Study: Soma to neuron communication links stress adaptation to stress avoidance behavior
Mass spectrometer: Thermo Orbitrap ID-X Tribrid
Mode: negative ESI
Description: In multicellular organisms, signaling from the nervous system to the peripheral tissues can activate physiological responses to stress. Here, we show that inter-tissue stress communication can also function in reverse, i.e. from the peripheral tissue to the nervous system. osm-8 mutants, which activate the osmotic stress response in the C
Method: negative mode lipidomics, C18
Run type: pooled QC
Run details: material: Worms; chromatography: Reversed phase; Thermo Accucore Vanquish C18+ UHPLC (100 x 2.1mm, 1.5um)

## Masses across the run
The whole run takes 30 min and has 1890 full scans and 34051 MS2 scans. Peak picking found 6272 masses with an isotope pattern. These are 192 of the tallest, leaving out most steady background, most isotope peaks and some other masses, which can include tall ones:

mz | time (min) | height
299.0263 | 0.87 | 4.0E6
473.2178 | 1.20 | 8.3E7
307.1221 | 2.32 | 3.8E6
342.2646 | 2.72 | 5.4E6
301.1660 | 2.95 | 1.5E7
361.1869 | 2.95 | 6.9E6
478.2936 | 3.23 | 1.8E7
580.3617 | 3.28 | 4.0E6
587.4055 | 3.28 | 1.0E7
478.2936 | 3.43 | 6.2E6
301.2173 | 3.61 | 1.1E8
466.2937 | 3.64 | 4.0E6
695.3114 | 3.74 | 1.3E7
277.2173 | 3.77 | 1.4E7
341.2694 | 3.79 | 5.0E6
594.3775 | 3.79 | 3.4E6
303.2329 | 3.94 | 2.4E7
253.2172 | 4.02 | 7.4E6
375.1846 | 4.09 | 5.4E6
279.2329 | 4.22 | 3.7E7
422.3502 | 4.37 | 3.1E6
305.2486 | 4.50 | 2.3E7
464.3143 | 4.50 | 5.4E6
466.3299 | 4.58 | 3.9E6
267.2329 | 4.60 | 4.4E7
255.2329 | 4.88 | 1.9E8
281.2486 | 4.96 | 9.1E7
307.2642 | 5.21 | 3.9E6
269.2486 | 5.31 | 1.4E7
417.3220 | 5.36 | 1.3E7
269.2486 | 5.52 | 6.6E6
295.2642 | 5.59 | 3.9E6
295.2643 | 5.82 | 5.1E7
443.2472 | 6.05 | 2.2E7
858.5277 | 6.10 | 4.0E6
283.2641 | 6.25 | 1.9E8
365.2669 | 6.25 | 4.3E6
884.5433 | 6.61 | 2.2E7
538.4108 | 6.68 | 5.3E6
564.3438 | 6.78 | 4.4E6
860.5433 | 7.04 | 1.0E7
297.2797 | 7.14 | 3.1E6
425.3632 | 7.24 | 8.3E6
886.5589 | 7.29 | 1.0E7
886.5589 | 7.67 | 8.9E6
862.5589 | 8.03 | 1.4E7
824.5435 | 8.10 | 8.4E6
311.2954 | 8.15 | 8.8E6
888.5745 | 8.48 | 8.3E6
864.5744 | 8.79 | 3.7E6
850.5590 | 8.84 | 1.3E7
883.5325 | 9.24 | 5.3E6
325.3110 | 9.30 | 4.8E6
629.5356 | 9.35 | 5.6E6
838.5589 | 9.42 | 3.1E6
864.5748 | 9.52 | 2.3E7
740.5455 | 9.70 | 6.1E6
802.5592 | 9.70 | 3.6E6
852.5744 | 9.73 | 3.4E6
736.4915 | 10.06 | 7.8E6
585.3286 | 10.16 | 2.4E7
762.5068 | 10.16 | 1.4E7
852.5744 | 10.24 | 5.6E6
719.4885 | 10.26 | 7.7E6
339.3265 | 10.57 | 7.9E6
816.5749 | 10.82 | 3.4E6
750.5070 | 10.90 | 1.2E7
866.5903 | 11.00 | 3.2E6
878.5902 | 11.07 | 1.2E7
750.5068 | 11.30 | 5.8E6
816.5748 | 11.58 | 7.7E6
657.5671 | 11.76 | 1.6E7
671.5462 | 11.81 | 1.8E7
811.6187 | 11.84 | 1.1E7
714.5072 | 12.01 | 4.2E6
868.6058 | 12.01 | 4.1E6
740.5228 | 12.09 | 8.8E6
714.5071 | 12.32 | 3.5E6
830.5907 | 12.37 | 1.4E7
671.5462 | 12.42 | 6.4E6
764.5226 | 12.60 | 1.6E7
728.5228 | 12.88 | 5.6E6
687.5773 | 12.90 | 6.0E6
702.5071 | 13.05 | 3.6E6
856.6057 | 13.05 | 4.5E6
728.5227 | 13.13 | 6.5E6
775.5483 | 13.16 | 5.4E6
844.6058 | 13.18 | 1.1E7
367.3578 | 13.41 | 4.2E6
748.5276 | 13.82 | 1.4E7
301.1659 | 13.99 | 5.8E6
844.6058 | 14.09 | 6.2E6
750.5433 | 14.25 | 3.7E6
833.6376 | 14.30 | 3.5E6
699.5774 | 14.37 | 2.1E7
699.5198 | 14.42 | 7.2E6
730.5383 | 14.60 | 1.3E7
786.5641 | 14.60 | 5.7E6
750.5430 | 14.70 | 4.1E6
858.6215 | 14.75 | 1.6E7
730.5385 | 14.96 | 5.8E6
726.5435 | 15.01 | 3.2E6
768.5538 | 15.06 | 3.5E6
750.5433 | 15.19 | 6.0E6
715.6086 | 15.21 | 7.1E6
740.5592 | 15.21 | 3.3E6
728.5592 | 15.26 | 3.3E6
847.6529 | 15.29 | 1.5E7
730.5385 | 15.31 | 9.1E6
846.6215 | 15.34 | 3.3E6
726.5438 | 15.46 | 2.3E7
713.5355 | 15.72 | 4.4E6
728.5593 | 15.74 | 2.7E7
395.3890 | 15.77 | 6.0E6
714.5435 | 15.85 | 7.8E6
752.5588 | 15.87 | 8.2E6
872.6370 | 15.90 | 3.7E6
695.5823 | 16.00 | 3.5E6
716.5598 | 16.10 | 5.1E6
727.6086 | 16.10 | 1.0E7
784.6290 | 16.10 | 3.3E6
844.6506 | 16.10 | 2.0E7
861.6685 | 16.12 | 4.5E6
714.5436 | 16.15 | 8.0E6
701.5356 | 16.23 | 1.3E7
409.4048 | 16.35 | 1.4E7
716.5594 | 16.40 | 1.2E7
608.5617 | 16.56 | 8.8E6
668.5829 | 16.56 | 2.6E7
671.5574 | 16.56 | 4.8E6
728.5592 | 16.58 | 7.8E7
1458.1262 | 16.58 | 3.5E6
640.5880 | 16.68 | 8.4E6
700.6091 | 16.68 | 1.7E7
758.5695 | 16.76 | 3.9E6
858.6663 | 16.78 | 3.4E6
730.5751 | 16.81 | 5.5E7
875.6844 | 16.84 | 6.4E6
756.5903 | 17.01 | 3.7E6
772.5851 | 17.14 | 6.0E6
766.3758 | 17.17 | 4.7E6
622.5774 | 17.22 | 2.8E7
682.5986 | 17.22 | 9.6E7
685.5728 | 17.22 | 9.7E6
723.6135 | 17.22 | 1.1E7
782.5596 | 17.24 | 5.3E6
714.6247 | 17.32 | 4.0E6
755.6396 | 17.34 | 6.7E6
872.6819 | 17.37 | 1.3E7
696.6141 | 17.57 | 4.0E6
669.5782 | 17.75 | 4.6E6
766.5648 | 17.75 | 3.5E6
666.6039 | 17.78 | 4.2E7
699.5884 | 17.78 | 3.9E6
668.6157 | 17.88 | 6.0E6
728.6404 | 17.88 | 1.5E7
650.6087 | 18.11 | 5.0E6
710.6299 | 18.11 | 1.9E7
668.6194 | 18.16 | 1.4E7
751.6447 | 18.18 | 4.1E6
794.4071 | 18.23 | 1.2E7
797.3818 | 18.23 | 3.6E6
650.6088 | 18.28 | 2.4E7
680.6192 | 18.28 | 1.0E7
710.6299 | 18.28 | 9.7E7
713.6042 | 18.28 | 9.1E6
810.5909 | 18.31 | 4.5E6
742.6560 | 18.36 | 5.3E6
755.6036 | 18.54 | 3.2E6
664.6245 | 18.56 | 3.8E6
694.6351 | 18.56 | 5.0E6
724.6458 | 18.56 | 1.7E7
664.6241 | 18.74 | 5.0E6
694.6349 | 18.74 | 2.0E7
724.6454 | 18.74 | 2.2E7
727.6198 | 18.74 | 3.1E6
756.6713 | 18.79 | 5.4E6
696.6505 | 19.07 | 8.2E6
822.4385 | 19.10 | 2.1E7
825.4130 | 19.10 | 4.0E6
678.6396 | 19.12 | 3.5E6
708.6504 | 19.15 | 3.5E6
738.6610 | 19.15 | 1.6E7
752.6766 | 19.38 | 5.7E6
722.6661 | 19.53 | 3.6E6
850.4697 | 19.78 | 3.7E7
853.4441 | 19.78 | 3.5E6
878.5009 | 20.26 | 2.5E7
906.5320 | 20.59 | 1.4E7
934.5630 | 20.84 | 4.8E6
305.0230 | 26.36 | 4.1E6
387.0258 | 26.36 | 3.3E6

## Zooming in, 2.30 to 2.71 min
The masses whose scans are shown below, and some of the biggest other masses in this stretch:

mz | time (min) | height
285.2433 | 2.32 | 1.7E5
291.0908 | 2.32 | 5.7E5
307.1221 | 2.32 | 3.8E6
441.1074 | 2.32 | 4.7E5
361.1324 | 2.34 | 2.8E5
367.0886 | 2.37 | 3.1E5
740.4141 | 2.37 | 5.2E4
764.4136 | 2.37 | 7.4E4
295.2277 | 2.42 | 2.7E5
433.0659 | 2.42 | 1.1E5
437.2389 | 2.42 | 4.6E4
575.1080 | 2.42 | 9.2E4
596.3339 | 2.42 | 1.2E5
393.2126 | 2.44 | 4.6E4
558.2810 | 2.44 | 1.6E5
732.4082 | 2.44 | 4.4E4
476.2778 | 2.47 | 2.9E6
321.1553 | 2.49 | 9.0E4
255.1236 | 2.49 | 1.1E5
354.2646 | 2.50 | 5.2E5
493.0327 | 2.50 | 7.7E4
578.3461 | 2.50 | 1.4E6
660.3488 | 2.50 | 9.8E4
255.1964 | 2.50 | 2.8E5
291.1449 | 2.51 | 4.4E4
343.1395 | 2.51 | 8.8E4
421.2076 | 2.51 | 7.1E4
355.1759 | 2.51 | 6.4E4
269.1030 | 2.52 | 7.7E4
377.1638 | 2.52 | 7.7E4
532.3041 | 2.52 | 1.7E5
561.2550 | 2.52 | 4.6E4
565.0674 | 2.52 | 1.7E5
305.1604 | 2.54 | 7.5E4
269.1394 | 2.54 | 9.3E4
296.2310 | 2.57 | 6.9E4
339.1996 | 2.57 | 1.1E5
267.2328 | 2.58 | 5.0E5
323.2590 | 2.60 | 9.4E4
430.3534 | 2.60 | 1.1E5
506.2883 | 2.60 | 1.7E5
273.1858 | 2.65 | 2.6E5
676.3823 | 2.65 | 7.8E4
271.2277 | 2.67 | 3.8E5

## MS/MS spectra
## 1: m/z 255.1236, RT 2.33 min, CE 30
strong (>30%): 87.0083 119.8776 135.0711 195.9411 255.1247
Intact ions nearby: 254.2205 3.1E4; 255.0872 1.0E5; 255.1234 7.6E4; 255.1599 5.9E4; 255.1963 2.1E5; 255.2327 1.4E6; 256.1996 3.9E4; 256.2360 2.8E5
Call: Ion formula C13H19O5-; adduct and structure open. This scan alone may not settle the call. The spectrum may be mixed.

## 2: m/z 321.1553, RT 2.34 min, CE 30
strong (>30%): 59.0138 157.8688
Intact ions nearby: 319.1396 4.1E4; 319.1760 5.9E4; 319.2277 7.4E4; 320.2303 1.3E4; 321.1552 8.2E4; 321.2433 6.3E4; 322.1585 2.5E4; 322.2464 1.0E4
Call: Ion formula probably C14H25O8-. Confidence 0.66.
Assigned peaks: 59.0138 C2H3O2-

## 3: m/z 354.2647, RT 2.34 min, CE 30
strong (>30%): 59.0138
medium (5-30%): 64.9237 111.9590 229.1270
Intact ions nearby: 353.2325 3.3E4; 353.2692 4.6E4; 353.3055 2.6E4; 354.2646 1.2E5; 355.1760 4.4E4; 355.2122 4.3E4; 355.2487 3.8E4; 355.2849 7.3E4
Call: Likely formula C20H37NO4 ([M-H]-, ion C20H36NO4-). Confidence 0.73.
Assigned peaks: 59.0138 C2H3O2-

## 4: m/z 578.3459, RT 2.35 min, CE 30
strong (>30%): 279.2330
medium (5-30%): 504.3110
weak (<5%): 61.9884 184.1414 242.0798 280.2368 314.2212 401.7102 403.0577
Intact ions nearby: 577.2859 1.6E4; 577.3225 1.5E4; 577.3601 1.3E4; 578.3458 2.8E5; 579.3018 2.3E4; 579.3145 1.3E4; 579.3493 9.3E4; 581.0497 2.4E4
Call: Probably LPC 18:2, C26H50NO7P, as [M+CH3COO]-. Confidence 0.84.
Assigned peaks: 279.2330 C18H31O2-

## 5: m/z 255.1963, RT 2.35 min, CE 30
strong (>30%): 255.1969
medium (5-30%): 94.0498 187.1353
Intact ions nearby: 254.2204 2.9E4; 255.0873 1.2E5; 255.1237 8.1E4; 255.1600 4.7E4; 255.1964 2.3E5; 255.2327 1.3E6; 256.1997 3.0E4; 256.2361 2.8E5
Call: Ion formula probably C15H27O3-. This scan alone may not settle the call. The spectrum may be mixed.

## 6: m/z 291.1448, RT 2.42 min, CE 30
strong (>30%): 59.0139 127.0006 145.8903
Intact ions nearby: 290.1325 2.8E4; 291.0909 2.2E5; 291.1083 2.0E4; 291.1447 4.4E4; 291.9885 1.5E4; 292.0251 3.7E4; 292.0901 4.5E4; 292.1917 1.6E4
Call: Ion formula C13H23O7-; adduct and structure open. Another ion of the same compound would help confirm this. Confidence 0.94.
Assigned peaks: 59.0139 C2H3O2-

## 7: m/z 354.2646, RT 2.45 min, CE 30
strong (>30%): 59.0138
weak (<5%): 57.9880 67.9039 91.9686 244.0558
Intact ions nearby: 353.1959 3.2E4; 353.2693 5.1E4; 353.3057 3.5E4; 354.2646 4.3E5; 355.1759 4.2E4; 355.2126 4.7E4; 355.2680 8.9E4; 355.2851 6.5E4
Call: Ion formula C20H36NO4-; adduct and structure open. Confidence 0.98.
Assigned peaks: 59.0138 C2H3O2-

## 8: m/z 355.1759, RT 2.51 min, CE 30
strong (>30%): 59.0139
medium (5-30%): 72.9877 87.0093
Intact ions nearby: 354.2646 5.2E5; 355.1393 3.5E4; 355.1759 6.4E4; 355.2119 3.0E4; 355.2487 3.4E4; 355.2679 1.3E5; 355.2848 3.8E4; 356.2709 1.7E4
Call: Ion formula C18H27O7-; adduct and structure open. Confidence 0.90.
Assigned peaks: 87.0093 C3H3O3- | 59.0139 C2H3O2-

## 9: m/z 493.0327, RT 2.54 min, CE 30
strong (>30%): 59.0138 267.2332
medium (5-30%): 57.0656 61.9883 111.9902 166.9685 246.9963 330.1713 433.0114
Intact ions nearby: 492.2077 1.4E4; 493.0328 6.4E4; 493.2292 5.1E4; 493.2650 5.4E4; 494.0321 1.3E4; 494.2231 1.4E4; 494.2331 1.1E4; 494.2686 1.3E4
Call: No annotation. The spectrum may be mixed.

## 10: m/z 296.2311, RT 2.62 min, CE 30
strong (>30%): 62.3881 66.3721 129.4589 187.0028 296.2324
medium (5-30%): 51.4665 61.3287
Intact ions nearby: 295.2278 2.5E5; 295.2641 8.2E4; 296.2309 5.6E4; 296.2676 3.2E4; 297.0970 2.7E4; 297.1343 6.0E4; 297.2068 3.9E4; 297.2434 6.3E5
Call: Ion formula probably C18H31O3-. What was isolated is the M+1 isotope of that ion.

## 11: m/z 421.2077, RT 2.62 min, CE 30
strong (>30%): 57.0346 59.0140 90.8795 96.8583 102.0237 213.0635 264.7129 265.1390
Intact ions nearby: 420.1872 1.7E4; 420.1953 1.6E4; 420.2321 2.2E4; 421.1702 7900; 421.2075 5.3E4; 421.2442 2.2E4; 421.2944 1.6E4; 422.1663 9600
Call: Ion formula probably C19H33O10-. This scan alone may not settle the call. Some main peaks are unassigned, so the spectrum may be mixed.

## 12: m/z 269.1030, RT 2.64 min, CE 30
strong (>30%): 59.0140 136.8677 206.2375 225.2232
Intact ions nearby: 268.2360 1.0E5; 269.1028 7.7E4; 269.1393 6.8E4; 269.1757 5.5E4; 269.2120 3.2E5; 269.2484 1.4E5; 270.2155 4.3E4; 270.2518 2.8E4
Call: Ion formula probably C13H17O6-. This scan alone may not settle the call. The spectrum may be mixed.

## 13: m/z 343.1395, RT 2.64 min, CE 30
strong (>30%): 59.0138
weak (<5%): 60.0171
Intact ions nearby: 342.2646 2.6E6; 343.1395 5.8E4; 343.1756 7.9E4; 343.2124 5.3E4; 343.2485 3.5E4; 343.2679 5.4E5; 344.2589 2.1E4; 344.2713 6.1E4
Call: Ion formula probably C16H23O8-. This scan alone may not settle the call. Confidence 0.83. The spectrum may be mixed.
Assigned peaks: 59.0138 C2H3O2-

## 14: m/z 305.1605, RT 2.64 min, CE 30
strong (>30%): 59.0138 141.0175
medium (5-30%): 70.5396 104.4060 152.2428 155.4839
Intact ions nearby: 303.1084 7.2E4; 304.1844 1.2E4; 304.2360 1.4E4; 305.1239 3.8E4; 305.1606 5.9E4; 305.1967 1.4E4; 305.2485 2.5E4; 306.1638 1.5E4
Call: Ion formula probably C14H25O7-. This scan alone may not settle the call. The spectrum may be mixed.

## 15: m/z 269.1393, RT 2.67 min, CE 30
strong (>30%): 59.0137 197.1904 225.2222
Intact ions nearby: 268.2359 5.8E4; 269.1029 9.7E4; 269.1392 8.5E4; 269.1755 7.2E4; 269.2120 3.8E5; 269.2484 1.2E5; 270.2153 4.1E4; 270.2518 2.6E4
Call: Ion formula C14H21O5-; adduct and structure open. This scan alone may not settle the call. The spectrum may be mixed.

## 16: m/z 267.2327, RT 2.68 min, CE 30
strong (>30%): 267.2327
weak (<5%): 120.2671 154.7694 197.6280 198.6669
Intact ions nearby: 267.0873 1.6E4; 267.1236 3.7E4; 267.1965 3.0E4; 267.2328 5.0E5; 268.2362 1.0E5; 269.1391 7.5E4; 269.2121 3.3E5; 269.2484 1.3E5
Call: Ion formula C17H31O2-; adduct and structure open. This scan alone may not settle the call.

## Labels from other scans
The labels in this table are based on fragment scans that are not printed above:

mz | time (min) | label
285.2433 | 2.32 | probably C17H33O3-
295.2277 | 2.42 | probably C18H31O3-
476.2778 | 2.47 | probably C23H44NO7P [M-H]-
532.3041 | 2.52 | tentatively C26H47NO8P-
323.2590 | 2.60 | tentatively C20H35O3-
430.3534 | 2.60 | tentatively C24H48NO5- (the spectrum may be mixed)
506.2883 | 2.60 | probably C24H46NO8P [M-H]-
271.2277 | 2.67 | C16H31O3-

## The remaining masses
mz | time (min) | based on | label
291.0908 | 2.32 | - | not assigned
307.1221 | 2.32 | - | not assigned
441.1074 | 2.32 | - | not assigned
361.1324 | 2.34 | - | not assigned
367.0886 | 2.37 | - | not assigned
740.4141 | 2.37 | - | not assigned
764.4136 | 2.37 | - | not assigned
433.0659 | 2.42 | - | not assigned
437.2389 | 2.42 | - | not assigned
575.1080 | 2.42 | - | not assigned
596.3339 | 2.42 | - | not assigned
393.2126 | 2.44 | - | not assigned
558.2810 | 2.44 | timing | probably [M-H+CH3COONa]- of the molecule that gives 476.2778 (C23H44NO7P)
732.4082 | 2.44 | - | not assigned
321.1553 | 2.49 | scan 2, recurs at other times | tentatively C14H25O8- (perhaps background, or a peak's tail)
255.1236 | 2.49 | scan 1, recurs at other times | probably C13H19O5- (the spectrum may be mixed) (perhaps background, or a peak's tail)
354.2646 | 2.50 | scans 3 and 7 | probably C20H37NO4 [M-H]-
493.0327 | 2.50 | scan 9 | not assigned
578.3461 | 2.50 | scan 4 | likely LPC 18:2, C26H50NO7P [M+CH3COO]-
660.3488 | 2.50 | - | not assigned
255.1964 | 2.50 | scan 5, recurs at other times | tentatively C15H27O3- (the spectrum may be mixed) (perhaps background, or a peak's tail)
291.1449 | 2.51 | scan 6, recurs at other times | probably C13H23O7- (perhaps background, or a peak's tail)
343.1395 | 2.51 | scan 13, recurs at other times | tentatively C16H23O8- (the spectrum may be mixed) (perhaps background, or a peak's tail)
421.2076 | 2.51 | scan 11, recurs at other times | tentatively C19H33O10- (the spectrum may be mixed) (perhaps background, or a peak's tail)
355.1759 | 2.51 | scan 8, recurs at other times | C18H27O7- (perhaps background, or a peak's tail)
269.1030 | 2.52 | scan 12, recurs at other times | tentatively C13H17O6- (the spectrum may be mixed) (perhaps background, or a peak's tail)
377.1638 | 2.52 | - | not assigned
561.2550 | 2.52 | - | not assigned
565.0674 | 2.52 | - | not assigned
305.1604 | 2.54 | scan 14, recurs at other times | tentatively C14H25O7- (the spectrum may be mixed) (perhaps background, or a peak's tail)
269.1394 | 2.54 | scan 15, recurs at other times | probably C14H21O5- (the spectrum may be mixed) (perhaps background, or a peak's tail)
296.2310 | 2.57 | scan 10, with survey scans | probably an isotope peak of 295.2277
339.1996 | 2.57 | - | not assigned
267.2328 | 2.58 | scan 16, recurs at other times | probably C17H31O2- (perhaps background, or a peak's tail)
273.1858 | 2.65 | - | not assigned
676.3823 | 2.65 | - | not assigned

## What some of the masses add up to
- At 2.47 min, 2 masses probably come from one molecule, C23H44NO7P: 476.2778 [M-H]- and 558.2810 [M-H+CH3COONa]-.